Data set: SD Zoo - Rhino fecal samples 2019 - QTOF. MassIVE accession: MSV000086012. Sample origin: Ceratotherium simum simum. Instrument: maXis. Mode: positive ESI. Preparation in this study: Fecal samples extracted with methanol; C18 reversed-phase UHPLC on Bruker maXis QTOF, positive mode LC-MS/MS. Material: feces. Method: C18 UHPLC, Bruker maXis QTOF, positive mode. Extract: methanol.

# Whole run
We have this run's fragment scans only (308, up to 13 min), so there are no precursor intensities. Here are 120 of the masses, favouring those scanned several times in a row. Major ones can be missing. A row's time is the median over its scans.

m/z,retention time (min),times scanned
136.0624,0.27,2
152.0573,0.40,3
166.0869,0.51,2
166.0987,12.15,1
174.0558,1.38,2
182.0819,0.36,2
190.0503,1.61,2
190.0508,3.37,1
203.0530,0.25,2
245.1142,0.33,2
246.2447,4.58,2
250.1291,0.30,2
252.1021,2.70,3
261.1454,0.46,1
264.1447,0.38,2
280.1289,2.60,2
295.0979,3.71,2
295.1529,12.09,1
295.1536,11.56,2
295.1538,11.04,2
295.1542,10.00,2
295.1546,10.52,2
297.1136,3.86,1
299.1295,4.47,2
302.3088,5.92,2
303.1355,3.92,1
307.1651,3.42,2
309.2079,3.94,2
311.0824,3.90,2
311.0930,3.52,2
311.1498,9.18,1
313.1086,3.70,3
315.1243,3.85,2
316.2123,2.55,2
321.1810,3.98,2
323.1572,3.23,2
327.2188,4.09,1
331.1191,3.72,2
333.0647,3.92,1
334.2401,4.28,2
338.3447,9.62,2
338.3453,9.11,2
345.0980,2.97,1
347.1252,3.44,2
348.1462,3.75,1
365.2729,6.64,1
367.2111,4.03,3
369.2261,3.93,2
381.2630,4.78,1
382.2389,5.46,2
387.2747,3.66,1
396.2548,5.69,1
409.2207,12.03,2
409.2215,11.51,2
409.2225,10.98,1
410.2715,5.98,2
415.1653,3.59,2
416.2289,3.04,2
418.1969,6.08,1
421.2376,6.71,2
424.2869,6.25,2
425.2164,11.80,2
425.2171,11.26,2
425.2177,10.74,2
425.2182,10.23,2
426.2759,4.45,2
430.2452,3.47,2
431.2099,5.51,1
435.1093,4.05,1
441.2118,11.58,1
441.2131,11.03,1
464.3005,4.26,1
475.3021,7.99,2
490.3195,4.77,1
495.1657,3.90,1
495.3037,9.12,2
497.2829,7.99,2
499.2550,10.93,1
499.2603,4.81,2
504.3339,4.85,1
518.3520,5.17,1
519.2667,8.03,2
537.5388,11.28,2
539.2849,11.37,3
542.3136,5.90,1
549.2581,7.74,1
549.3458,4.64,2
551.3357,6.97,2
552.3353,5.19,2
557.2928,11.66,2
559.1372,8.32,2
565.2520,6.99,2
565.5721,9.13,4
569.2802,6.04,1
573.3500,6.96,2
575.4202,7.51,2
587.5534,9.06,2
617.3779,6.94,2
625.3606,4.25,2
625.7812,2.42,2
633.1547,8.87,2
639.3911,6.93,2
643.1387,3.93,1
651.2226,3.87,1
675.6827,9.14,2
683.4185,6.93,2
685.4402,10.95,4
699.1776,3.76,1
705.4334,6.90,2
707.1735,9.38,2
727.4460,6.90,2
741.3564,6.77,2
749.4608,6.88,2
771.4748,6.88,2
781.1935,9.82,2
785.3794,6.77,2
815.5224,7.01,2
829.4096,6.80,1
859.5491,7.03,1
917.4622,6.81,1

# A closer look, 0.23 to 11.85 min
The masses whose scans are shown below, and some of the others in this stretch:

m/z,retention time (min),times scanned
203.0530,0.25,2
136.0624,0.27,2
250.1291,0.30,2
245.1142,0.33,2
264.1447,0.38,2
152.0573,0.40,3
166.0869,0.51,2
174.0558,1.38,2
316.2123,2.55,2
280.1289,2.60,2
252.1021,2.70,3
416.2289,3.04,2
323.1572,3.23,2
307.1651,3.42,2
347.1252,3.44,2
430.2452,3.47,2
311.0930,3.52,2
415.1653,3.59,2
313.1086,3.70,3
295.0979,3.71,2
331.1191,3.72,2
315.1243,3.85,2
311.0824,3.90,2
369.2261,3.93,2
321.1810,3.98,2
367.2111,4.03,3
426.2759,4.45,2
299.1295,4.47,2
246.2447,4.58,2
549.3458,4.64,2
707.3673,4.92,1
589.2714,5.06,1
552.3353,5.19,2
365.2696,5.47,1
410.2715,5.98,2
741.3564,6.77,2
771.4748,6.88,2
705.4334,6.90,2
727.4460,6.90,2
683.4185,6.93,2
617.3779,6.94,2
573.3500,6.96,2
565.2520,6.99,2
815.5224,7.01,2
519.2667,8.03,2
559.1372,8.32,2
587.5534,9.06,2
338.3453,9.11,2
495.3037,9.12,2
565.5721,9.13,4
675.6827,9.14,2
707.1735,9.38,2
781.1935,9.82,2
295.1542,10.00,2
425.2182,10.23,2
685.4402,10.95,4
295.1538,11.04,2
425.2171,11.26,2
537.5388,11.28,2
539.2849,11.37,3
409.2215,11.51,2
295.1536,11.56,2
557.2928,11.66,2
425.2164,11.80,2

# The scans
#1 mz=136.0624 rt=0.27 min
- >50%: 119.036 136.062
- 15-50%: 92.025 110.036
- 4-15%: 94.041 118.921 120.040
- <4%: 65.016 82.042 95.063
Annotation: Composition C5H6N5+; not identified further. Estimated probability 1.00. Class: Imidazopyrimidines.
Peaks:
  m/z 92.025 C4H2N3+ (loss of CH4N2)
  m/z 94.041 C4H4N3+ (loss of CH2N2)
  m/z 119.036 C5H3N4+ (loss of NH3)
  m/z 136.062 precursor

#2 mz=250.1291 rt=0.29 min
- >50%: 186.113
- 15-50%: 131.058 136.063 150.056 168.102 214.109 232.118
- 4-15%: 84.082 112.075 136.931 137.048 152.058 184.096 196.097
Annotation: Ion C10H20NO6+, likely [M+H]+ of C10H19NO6; structure open. Estimated probability 0.95.
Peaks:
  m/z 84.082 C5H10N+
  m/z 112.075 C6H10NO+
  m/z 150.056 C8H8NO2+
  m/z 152.058 C4H10NO5+ (loss of C6H10O)
  m/z 168.102 C9H14NO2+
  m/z 184.096 C9H14NO3+
  m/z 186.113 C9H16NO3+ (loss of CH2O2 + H2O)
  m/z 196.097 C10H14NO3+ (loss of 3 H2O)
  m/z 214.109 C10H16NO4+ (loss of 2 H2O)
  m/z 232.118 C10H18NO5+ (loss of H2O)

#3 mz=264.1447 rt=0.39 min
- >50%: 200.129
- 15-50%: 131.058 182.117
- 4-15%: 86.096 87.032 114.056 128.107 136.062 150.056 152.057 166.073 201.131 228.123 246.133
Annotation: Ion C11H22NO6+, likely [M+H]+ of C11H21NO6; structure open. Estimated probability 0.97. Class: Carboxylic acids and derivatives.
Peaks:
  m/z 86.096 C5H12N+
  m/z 114.056 C5H8NO2+
  m/z 128.107 C7H14NO+
  m/z 136.062 C4H10NO4+
  m/z 150.056 C8H8NO2+
  m/z 152.057 C4H10NO5+
  m/z 166.073 C5H12NO5+ (loss of C6H10O)
  m/z 182.117 C10H16NO2+
  m/z 200.129 C10H18NO3+ (loss of CH2O2 + H2O)
  m/z 228.123 C11H18NO4+ (loss of 2 H2O)
  m/z 246.133 C11H20NO5+ (loss of H2O)
Possible structures for C11H21NO6 [M+H]+ (probability):
  CC(C)CC(NCC(=O)C(O)C(O)CO)C(=O)O: 0.19
  CC(C)CC(NCC1(O)OCC(O)C1O)C(=O)O (in silico): 0.16
  not listed: 0.65

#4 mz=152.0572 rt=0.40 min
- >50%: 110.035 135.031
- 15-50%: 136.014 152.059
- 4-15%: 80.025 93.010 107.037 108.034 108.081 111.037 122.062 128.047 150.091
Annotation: Composition C5H6N5O+; not identified further. Estimated probability 1.00. Class: Imidazopyrimidines.
Peaks:
  m/z 80.025 C3H2N3+ (loss of C2H4N2O)
  m/z 93.010 C4HN2O+ (loss of CH5N3)
  m/z 107.037 C4H3N4+ (loss of CH3NO)
  m/z 110.035 C4H4N3O+ (loss of CH2N2)
  m/z 135.031 C5H3N4O+ (loss of NH3)
  m/z 152.059 precursor

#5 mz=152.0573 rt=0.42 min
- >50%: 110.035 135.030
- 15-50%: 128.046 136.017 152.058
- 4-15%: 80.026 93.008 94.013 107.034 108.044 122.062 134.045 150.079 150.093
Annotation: Composition C5H6N5O+; not identified further. Estimated probability 1.00. Class: Imidazopyrimidines.
Peaks:
  m/z 93.008 C4HN2O+ (loss of CH5N3)
  m/z 110.035 C4H4N3O+ (loss of CH2N2)
  m/z 135.030 C5H3N4O+ (loss of NH3)
  m/z 152.058 precursor

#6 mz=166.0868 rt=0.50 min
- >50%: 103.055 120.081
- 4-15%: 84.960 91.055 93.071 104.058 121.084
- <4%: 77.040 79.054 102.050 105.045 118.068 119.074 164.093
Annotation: Level 2: Phenylalanine | C9H11NO2 | [M+H]+ | C(=O)(O)C(N)Cc1ccccc1. (Carboxylic acids and derivatives).
Peaks:
  m/z 79.054 C6H7+ (*c1ccccc1)
  m/z 91.055 C7H7+ benzyl/tropylium
  m/z 93.071 C7H9+ (*Cc1ccccc1)
  m/z 103.055 C8H7+ (loss of CH5NO2)
  m/z 120.081 C8H10N+ phenylalanine immonium

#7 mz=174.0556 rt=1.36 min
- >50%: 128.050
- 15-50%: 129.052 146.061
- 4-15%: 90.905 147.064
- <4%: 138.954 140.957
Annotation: Composition C10H8NO2+; not identified further. Estimated probability 1.00. Class: Indoles and derivatives.
Peaks:
  m/z 128.050 C9H6N+ (loss of CH2O2)
  m/z 146.061 C9H8NO+ (loss of CO)

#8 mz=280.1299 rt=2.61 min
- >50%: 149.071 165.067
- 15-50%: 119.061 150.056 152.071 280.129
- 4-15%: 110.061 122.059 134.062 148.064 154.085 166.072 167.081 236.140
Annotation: Composition C13H18N3O4+; not identified further. Estimated probability 0.93.
Peaks:
  m/z 110.061 C6H8NO+
  m/z 119.061 C7H7N2+
  m/z 134.062 C8H8NO+
  m/z 149.071 C8H9N2O+
  m/z 150.056 C8H8NO2+
  m/z 152.071 C8H10NO2+
  m/z 165.067 C8H9N2O2+
  m/z 167.081 C8H11N2O2+
  m/z 236.140 C12H18N3O2+ (loss of CO2)
  m/z 280.129 precursor
Possible structures for C13H17N3O4 [M+H]+ (probability):
  Cc1ncc(CO)c(C=NN2CCCC2C(=O)O)c1O (in silico): 0.12
  not listed: 0.88

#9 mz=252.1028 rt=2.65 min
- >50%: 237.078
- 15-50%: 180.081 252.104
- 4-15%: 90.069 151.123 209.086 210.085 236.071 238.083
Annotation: Ion C16H14NO2+, likely [M+H]+ of C16H13NO2; structure open. Estimated probability 0.86.
Peaks:
  m/z 180.081 C13H10N+ (loss of C3H4O2)
  m/z 236.071 C15H10NO2+ (loss of CH4)
  m/z 252.104 precursor

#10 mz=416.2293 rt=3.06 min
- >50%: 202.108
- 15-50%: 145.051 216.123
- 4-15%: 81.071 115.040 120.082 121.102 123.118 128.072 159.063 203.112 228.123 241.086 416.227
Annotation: Ion C20H34NO8+, likely [M+H]+ of C20H33NO8; structure open. Estimated probability 0.92.
Peaks:
  m/z 81.071 C6H9+
  m/z 115.040 C5H7O3+
  m/z 120.082 C8H10N+
  m/z 121.102 C9H13+
  m/z 123.118 C9H15+
  m/z 128.072 C6H10NO2+
  m/z 145.051 C6H9O4+
  m/z 202.108 C9H16NO4+
  m/z 216.123 C10H18NO4+
  m/z 228.123 C11H18NO4+
  m/z 416.227 precursor
Possible structures for C20H33NO8 [M+H]+ (probability):
  COC(=O)CCC(=O)OC1CC(C)(C)N(CCOC(=O)CCC(=O)O)C(C)(C)C1 (in silico): 0.21
  not listed: 0.79

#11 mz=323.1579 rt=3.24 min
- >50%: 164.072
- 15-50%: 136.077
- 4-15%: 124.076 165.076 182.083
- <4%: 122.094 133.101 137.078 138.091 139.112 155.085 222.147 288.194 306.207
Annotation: Composition C16H23N2O5+; not identified further. Estimated probability 0.98.
Peaks:
  m/z 124.076 C7H10NO+
  m/z 136.077 C8H10NO+
  m/z 164.072 C9H10NO2+
  m/z 182.083 C9H12NO3+

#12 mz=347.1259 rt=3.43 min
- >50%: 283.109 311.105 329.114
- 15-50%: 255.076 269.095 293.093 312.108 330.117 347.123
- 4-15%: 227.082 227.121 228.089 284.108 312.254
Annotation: Ion C17H19N2O6+, likely [M+H]+ of C17H18N2O6; structure open. Estimated probability 0.91.
Peaks:
  m/z 227.082 C13H11N2O2+
  m/z 227.121 C14H15N2O+
  m/z 228.089 C10H14NO5+
  m/z 255.076 C14H11N2O3+ (loss of C3H8O3)
  m/z 269.095 C15H13N2O3+ (loss of C2H6O3)
  m/z 283.109 C16H15N2O3+ (loss of CH2O2 + H2O)
  m/z 293.093 C17H13N2O3+ (loss of 3 H2O)
  m/z 311.105 C17H15N2O4+ (loss of 2 H2O)
  m/z 329.114 C17H17N2O5+ (loss of H2O)
  m/z 347.123 precursor

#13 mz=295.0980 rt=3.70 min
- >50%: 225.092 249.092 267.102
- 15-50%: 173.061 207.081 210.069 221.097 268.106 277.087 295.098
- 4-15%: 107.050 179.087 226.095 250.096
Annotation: Composition C18H15O4+; not identified further. Estimated probability 1.00.
Peaks:
  m/z 107.050 C7H7O+
  m/z 173.061 C11H9O2+
  m/z 179.087 C14H11+
  m/z 207.081 C15H11O+ (loss of C3H4O3)
  m/z 221.097 C16H13O+ (loss of C2H2O3)
  m/z 225.092 C15H13O2+ (loss of C3H2O2)
  m/z 249.092 C17H13O2+ (loss of CH2O2)
  m/z 267.102 C17H15O3+ (loss of CO)
  m/z 277.087 C18H13O3+ (loss of H2O)
  m/z 295.098 precursor

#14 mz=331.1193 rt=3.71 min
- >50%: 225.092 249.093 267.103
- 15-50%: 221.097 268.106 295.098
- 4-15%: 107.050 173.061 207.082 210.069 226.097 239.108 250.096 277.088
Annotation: Ion C18H19O6+, likely [M+H]+ of C18H18O6; structure open. Estimated probability 1.00.
Peaks:
  m/z 107.050 C7H7O+
  m/z 173.061 C11H9O2+
  m/z 207.082 C15H11O+
  m/z 221.097 C16H13O+
  m/z 225.092 C15H13O2+
  m/z 239.108 C16H15O2+ (loss of C2H4O4)
  m/z 249.093 C17H13O2+
  m/z 267.103 C17H15O3+ (loss of CH2O2 + H2O)
  m/z 277.088 C18H13O3+ (loss of 3 H2O)
  m/z 295.098 C18H15O4+ (loss of 2 H2O)

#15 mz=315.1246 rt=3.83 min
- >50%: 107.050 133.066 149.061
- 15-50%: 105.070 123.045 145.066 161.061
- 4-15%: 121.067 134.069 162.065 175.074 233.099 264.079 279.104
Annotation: Ion C18H19O5+, likely [M+H]+ of C18H18O5; structure open. Estimated probability 0.92. Class: Furanoid lignans.
Peaks:
  m/z 105.070 C8H9+
  m/z 107.050 C7H7O+
  m/z 121.067 C8H9O+
  m/z 123.045 C7H7O2+
  m/z 133.066 C9H9O+
  m/z 145.066 C10H9O+
  m/z 149.061 C9H9O2+
  m/z 161.061 C10H9O2+
  m/z 233.099 C17H13O+
  m/z 279.104 C18H15O3+ (loss of 2 H2O)
Possible structures for C18H18O5 [M+H]+ (probability):
  5-Hydroxyenterolactone, O=C1OCC(Cc2cccc(O)c2)C1Cc1cc(O)cc(O)c1: 0.21
  4'-Hydroxyenterolactone, O=C1OCC(Cc2ccc(O)c(O)c2)C1Cc1cccc(O)c1: 0.10
  4-Hydroxyenterolactone, O=C1OCC(Cc2cccc(O)c2)C1Cc1ccc(O)c(O)c1: 0.08
  2-Hydroxyenterolactone, O=C1OCC(Cc2cccc(O)c2)C1Cc1cccc(O)c1O: 0.04
  6-Hydroxyenterolactone, O=C1OCC(Cc2cccc(O)c2)C1Cc1cc(O)ccc1O: 0.04
  not listed: 0.53

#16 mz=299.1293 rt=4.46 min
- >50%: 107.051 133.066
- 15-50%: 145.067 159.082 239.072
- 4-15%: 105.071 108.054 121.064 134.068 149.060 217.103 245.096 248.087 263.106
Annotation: Formula C18H18O4, ion [M+H]+. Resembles Enterolactone (O=C1OCC(Cc2cccc(O)c2)C1Cc1cccc(O)c1) but not peak for peak; possibly an isomer. Class: Furanoid lignans.
Peaks:
  m/z 105.071 C8H9+
  m/z 107.051 C7H7O+
  m/z 121.064 C8H9O+
  m/z 133.066 C9H9O+
  m/z 145.067 C10H9O+
  m/z 149.060 C9H9O2+
  m/z 159.082 C11H11O+
  m/z 217.103 C17H13+
  m/z 245.096 C18H13O+ (loss of 3 H2O)
  m/z 263.106 C18H15O2+ (loss of 2 H2O)

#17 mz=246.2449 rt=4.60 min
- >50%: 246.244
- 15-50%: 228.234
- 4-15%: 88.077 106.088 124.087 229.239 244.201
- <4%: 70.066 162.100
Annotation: Composition C14H32NO2+; not identified further. Estimated probability 1.00. Class: Fatty Acyls.
Peaks:
  m/z 228.234 C14H30NO+ (loss of H2O)
  m/z 246.244 precursor

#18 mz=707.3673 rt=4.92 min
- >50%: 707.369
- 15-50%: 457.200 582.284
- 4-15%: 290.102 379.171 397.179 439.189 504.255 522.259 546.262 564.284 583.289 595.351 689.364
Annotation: No confident formula. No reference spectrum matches.

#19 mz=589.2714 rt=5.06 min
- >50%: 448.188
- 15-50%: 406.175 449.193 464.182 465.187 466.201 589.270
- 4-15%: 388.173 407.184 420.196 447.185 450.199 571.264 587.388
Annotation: Losses from the precursor: H2O to 571.264. No confident formula. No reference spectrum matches.

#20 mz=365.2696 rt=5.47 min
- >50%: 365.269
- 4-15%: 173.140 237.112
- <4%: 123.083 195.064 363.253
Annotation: Ion formula probably C22H37O4+.

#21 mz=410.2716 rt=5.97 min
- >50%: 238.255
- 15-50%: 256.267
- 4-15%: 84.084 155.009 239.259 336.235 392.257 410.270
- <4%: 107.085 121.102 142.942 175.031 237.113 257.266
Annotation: [M+H]+ of LPE O-14:1, C19H40NO6P. Estimated probability 0.92.
Peaks:
  m/z 238.255 C16H32N+
  m/z 256.267 C16H34NO+
  m/z 336.235 C16H35NO4P+ (loss of C3H6O2)
  m/z 392.257 C19H39NO5P+ (loss of H2O)
  m/z 410.270 precursor

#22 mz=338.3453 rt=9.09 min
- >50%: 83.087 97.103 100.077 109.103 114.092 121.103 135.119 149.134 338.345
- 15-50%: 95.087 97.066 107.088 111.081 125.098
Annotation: Tentatively the lipid FA 22:1 amide (C22H43NO, [M+H]+). Estimated probability 0.51.
Peaks:
  m/z 83.087 C6H11+
  m/z 95.087 C7H11+
  m/z 97.066 C6H9O+
  m/z 97.103 C7H13+
  m/z 100.077 C5H10NO+
  m/z 107.088 C8H11+
  m/z 109.103 C8H13+
  m/z 111.081 C7H11O+
  m/z 114.092 C6H12NO+
  m/z 121.103 C9H13+
  m/z 125.098 C8H13O+
  m/z 135.119 C10H15+
  m/z 149.134 C11H17+
  m/z 338.345 precursor

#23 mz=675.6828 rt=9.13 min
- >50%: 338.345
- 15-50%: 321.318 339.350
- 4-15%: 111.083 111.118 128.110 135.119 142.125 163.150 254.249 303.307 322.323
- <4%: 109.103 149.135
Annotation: Appears at about the same time as scan 22, and the two masses fit one molecule, C22H43NO, as [M+H]+ there and [2M+H]+ here. The ion is then C44H87N2O2+.
Peaks:
  m/z 111.083 C7H11O+
  m/z 111.118 C8H15+
  m/z 135.119 C10H15+
  m/z 142.125 C8H16NO+
  m/z 163.150 C12H19+
  m/z 254.249 C16H32NO+
  m/z 303.307 C22H39+
  m/z 321.318 C22H41O+
  m/z 338.345 C22H44NO+

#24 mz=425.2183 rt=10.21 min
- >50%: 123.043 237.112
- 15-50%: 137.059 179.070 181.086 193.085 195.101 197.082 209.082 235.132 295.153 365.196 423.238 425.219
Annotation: Ion C20H34NaO8+, likely [M+Na]+ of C20H34O8; structure open. Estimated probability 0.90.
Peaks:
  m/z 123.043 C5H8NaO2+
  m/z 137.059 C6H10NaO2+
  m/z 193.085 C9H14NaO3+
  m/z 197.082 C10H13O4+
  m/z 235.132 C12H20NaO3+
  m/z 295.153 C14H24NaO5+
  m/z 365.196 C18H30NaO6+ (loss of C2H4O2)
  m/z 425.219 precursor

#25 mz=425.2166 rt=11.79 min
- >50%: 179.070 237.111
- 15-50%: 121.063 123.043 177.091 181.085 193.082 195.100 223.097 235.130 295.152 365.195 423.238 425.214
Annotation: Ion C20H34NaO8+, likely [M+Na]+ of C20H34O8; structure open. Estimated probability 0.90.
Peaks:
  m/z 121.063 C6H10NaO+
  m/z 123.043 C5H8NaO2+
  m/z 181.085 C8H14NaO3+
  m/z 195.100 C9H16NaO3+
  m/z 235.130 C12H20NaO3+
  m/z 237.111 C11H18NaO4+
  m/z 295.152 C14H24NaO5+
  m/z 365.195 C18H30NaO6+ (loss of C2H4O2)
  m/z 425.214 precursor

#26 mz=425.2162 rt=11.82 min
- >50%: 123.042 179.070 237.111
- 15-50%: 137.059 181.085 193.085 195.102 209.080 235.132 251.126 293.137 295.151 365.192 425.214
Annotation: Ion C20H34NaO8+, likely [M+Na]+ of C20H34O8; structure open. Estimated probability 0.90.
Peaks:
  m/z 123.042 C5H8NaO2+
  m/z 179.070 C8H12NaO3+
  m/z 181.085 C8H14NaO3+
  m/z 193.085 C9H14NaO3+
  m/z 235.132 C12H20NaO3+
  m/z 237.111 C11H18NaO4+
  m/z 251.126 C12H20NaO4+
  m/z 293.137 C14H22NaO5+
  m/z 295.151 C14H24NaO5+
  m/z 365.192 C18H30NaO6+ (loss of C2H4O2)
  m/z 425.214 precursor

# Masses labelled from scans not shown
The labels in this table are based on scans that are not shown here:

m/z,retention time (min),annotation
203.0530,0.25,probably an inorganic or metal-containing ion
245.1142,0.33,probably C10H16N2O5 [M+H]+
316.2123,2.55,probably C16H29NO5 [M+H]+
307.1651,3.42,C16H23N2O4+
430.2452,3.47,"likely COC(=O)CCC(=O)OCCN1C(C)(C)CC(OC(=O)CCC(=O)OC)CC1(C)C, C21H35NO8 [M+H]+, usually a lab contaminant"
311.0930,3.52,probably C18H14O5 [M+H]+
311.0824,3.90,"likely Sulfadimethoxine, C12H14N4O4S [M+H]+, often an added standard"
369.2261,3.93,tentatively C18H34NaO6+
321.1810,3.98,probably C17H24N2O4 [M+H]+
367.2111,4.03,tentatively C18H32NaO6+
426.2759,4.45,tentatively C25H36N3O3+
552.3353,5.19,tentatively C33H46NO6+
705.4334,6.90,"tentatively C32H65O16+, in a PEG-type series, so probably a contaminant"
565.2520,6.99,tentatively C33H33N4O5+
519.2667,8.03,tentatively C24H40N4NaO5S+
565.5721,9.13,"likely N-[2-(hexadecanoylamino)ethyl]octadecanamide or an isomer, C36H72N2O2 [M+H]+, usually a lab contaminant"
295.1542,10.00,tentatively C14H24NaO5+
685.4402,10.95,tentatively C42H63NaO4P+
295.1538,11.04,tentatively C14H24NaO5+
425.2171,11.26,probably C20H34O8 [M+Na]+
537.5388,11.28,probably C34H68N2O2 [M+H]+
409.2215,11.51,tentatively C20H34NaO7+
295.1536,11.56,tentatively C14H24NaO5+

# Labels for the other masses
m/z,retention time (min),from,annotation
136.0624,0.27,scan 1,C5H6N5+
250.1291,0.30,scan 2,probably C10H19NO6 [M+H]+
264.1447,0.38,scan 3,probably C11H21NO6 [M+H]+
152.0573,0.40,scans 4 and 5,C5H6N5O+
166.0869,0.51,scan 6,"putatively Phenylalanine, C9H11NO2 [M+H]+"
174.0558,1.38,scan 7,C10H8NO2+
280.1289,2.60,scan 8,C13H18N3O4+
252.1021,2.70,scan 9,probably C16H13NO2 [M+H]+
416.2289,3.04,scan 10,probably C20H33NO8 [M+H]+
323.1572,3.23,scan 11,C16H23N2O5+
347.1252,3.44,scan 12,probably C17H18N2O6 [M+H]+
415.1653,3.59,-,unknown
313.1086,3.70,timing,probably [M+H-H2O]+ of the molecule that gives 331.1191 (C18H18O6)
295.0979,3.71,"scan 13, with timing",probably [M+H-2H2O]+ of the molecule that gives 331.1191 (C18H18O6)
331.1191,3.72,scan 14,probably C18H18O6 [M+H]+
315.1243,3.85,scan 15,probably C18H18O5 [M+H]+
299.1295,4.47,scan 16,"tentatively Enterolactone or an isomer, C18H18O4 [M+H]+"
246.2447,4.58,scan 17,C14H32NO2+
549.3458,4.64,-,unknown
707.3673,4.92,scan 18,unknown
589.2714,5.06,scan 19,unknown
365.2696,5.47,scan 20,tentatively C22H37O4+
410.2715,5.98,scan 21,"LPE O-14:1, C19H40NO6P [M+H]+"
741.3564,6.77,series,"probably an ethoxylated polymer, one of a series 44.026 Da apart in neutral mass"
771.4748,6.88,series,"probably an ethoxylated polymer, one of a series 44.026 Da apart in neutral mass"
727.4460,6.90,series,"probably an ethoxylated polymer, one of a series 44.026 Da apart in neutral mass"
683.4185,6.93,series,"probably an ethoxylated polymer, one of a series 44.026 Da apart in neutral mass"
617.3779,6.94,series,"probably an ethoxylated polymer, one of a series 44.026 Da apart in neutral mass"
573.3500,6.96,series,"probably an ethoxylated polymer, one of a series 44.026 Da apart in neutral mass"
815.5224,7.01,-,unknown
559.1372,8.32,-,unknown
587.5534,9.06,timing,"probably [M+Na]+ of the molecule that gives 565.5721 (likely N-[2-(hexadecanoylamino)ethyl]octadecanamide or an isomer), usually a lab contaminant"
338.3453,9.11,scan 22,"tentatively FA 22:1 amide, C22H43NO [M+H]+, usually a lab contaminant"
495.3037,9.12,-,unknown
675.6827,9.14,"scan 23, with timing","probably [2M+H]+ of the molecule that gives 338.3453 (tentatively FA 22:1 amide), usually a lab contaminant"
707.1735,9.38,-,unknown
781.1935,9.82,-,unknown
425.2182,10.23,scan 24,probably C20H34O8 [M+Na]+
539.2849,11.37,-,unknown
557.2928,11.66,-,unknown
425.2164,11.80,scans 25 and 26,probably C20H34O8 [M+Na]+

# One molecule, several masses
- At 3.72 min, 3 masses probably come from one molecule, C18H18O6: 331.1191 [M+H]+, 313.1086 [M+H-H2O]+ and 295.0979 [M+H-2H2O]+.
- At 9.11 min, 2 masses probably come from one molecule, tentatively FA 22:1 amide (C22H43NO), usually a lab contaminant: 338.3453 [M+H]+ and 675.6827 [2M+H]+.
- At 9.13 min, 2 masses probably come from one molecule, likely N-[2-(hexadecanoylamino)ethyl]octadecanamide or an isomer (C36H72N2O2), usually a lab contaminant: 565.5721 [M+H]+ and 587.5534 [M+Na]+.